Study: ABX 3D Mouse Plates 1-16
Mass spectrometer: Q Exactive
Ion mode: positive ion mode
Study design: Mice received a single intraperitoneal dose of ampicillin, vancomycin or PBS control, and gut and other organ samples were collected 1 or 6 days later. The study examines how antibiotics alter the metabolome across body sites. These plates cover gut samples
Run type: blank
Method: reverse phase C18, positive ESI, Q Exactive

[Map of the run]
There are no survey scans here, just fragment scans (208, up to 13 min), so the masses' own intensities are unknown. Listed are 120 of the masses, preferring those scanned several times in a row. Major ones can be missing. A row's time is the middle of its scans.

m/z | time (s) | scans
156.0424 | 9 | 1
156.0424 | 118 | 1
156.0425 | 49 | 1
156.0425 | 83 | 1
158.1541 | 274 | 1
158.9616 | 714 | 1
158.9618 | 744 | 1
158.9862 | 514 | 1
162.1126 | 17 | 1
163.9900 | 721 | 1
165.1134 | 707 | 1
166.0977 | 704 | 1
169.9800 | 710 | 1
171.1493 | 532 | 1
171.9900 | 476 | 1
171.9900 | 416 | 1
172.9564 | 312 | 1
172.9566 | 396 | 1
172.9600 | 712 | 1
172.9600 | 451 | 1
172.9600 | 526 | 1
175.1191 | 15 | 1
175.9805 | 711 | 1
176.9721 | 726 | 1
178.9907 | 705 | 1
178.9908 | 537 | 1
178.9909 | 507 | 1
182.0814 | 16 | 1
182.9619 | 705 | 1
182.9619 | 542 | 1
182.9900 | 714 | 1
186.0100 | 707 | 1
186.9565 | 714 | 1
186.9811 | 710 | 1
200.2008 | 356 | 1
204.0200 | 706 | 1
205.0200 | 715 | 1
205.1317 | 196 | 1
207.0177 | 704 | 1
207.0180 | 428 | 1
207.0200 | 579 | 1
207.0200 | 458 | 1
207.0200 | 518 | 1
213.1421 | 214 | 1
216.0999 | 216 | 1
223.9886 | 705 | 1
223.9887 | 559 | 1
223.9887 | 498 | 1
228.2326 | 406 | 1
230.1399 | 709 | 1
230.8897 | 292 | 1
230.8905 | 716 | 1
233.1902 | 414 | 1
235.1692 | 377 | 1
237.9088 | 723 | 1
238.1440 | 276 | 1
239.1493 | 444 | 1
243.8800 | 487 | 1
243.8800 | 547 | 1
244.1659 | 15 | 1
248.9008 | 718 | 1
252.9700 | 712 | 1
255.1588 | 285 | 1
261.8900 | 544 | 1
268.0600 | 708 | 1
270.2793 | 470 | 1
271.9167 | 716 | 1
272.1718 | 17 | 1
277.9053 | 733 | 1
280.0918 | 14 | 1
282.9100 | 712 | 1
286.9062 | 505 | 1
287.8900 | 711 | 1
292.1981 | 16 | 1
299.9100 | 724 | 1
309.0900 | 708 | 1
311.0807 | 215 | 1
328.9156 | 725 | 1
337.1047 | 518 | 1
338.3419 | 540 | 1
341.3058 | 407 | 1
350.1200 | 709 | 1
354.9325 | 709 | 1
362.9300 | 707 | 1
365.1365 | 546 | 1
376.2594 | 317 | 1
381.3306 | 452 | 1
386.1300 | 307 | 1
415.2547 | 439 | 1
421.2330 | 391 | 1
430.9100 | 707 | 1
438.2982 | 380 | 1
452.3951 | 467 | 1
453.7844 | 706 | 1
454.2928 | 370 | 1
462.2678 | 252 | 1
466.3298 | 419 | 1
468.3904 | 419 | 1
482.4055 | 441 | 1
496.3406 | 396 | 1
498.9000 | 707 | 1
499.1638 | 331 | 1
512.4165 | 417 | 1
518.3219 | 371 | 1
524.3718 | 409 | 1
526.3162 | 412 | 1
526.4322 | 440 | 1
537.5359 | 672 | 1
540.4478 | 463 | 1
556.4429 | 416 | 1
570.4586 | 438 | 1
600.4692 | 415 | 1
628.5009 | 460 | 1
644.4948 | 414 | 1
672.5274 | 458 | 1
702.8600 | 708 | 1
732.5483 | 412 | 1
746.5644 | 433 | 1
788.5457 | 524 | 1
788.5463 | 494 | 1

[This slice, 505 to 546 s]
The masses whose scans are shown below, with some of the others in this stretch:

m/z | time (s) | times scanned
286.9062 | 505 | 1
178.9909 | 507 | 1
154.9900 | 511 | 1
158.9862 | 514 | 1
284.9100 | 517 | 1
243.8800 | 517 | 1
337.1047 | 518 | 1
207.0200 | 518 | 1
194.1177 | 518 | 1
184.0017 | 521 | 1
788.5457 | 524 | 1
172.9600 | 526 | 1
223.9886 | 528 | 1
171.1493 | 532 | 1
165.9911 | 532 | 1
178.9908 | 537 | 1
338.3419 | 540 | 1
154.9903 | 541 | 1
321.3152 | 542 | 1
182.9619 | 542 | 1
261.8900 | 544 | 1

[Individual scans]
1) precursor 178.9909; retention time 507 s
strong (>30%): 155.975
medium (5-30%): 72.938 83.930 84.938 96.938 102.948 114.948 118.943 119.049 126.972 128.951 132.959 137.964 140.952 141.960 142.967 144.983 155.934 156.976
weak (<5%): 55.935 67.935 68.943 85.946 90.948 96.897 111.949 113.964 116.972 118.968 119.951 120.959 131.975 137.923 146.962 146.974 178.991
Likely inorganic or metal-containing ion. (p = 0.80)

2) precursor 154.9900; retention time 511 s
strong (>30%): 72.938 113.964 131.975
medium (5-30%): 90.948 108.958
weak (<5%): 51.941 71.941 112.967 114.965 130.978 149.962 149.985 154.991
Likely inorganic or metal-containing ion. (p = 0.80)

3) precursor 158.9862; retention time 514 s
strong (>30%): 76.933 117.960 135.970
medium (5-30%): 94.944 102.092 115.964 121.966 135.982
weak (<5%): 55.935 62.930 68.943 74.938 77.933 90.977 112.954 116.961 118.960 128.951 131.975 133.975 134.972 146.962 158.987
Likely inorganic or metal-containing ion. (p = 0.80)

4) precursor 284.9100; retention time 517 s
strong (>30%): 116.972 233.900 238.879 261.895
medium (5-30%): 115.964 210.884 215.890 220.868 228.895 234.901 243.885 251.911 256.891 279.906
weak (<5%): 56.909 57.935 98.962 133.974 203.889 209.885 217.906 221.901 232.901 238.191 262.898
Likely inorganic or metal-containing ion. (p = 0.80)

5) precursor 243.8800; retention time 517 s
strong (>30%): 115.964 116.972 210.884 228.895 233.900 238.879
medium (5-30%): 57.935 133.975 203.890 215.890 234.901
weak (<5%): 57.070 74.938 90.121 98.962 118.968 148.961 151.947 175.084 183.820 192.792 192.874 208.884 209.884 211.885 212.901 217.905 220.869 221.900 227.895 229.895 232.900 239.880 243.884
Likely inorganic or metal-containing ion. (p = 0.80)

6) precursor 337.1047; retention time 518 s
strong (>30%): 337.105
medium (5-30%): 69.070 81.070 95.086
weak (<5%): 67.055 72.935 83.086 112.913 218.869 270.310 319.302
Ion C18H18NaO5+, likely [M+Na]+ of C18H18O5; structure open. A better scan would help confirm this. (p = 0.76)

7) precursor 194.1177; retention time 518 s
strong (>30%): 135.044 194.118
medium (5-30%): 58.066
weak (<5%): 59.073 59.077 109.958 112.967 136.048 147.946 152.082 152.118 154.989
[M]+ of C11H16NO2; best candidate, uncertain: (4-carboxyphenyl)methyl-trimethylazanium, C[N+](C)(C)Cc1ccc(C(=O)O)cc1. (p = 0.57).
Structure candidates for C11H16NO2 [M]+, most likely first: 0.57 (4-carboxyphenyl)methyl-trimethylazanium, C[N+](C)(C)Cc1ccc(C(=O)O)cc1 | 0.06 (3-carboxyphenyl)methyl-trimethylazanium, C[N+](C)(C)Cc1cccc(C(=O)O)c1 | 0.37 something else

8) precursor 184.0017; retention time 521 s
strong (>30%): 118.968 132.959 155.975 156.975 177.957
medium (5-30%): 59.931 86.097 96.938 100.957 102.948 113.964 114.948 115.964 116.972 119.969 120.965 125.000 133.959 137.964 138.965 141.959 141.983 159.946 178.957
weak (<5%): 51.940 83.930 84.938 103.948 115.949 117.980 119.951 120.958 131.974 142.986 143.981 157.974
Likely inorganic or metal-containing ion. (p = 0.80)

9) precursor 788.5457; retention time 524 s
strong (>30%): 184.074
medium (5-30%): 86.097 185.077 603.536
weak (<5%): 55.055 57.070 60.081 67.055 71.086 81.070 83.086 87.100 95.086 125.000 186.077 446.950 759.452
Likely the lipid PS 36:2 (C42H78NO10P, [M+H]+). (p = 0.86)

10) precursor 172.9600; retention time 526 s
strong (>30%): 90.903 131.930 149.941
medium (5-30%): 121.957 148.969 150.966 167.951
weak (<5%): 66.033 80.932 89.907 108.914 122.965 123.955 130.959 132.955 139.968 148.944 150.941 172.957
Likely inorganic or metal-containing ion. (p = 0.80)

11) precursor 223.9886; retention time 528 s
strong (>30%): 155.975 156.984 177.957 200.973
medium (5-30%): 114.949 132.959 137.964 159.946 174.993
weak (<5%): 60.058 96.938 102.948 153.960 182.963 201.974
Likely inorganic or metal-containing ion. (p = 0.80)

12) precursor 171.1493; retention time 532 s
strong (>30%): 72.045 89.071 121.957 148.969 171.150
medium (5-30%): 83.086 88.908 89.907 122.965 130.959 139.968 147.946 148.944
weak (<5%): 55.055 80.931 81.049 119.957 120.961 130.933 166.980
Ion C9H19N2O+, likely [M+H]+ of C9H18N2O; structure open.

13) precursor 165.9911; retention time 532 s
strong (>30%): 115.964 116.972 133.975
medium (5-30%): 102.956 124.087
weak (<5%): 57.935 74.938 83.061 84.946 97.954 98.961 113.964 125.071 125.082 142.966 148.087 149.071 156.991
Likely inorganic or metal-containing ion. (p = 0.80)

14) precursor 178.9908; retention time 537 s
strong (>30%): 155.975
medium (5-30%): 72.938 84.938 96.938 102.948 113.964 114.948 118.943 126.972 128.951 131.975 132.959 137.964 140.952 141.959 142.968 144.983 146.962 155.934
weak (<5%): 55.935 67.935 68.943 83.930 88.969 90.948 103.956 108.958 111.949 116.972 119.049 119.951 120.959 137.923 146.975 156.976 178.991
Likely inorganic or metal-containing ion. (p = 0.80)

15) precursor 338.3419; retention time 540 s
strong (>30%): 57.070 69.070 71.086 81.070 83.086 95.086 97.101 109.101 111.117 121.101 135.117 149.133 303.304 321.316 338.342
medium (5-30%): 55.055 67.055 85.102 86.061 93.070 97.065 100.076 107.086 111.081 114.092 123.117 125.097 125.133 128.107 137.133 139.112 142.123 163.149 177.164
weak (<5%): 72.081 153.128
Ion C22H44NO+, likely [M+H]+ of C22H43NO; structure open. (p = 0.95) Class: Fatty Acyls.

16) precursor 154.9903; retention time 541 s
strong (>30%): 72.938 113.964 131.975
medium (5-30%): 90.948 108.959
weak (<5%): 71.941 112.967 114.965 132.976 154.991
Likely inorganic or metal-containing ion. (p = 0.80)

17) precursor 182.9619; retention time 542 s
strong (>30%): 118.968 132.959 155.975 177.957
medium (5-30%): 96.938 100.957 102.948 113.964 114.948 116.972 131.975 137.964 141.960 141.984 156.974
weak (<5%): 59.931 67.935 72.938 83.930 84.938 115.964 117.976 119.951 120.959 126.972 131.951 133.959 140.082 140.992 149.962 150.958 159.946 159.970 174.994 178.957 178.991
Likely inorganic or metal-containing ion. (p = 0.80)

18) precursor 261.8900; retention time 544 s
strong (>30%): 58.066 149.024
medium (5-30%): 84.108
Likely inorganic or metal-containing ion. A better scan would help confirm this. (p = 0.78)

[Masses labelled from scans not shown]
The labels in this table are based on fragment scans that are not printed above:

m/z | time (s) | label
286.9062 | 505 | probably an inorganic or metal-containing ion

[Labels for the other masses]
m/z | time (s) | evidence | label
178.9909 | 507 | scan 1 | probably an inorganic or metal-containing ion
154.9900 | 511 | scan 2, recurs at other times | probably an inorganic or metal-containing ion (perhaps background, or a peak's tail)
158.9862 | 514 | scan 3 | probably an inorganic or metal-containing ion
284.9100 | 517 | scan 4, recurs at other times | probably an inorganic or metal-containing ion (perhaps background, or a peak's tail)
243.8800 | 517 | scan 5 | probably an inorganic or metal-containing ion
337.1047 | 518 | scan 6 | probably C18H18O5 [M+Na]+
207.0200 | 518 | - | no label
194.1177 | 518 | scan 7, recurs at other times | tentatively (4-carboxyphenyl)methyl-trimethylazanium, C11H16NO2 [M]+, usually a lab contaminant (perhaps background, or a peak's tail)
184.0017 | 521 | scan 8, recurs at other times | probably an inorganic or metal-containing ion (perhaps background, or a peak's tail)
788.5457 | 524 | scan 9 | likely PS 36:2, C42H78NO10P [M+H]+
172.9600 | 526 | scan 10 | probably an inorganic or metal-containing ion
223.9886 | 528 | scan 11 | probably an inorganic or metal-containing ion
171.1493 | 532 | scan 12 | probably C9H18N2O [M+H]+
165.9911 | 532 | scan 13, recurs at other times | probably an inorganic or metal-containing ion (perhaps background, or a peak's tail)
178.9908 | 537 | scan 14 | probably an inorganic or metal-containing ion
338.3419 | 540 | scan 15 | probably C22H43NO [M+H]+
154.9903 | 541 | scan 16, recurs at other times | probably an inorganic or metal-containing ion (perhaps background, or a peak's tail)
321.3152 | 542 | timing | probably [M+H-NH3]+ of the molecule that gives 338.3419 (C22H43NO)
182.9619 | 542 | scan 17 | probably an inorganic or metal-containing ion
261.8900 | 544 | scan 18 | probably an inorganic or metal-containing ion

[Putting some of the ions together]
- At 540 s, 2 masses probably come from one molecule, C22H43NO: 338.3419 [M+H]+ and 321.3152 [M+H-NH3]+.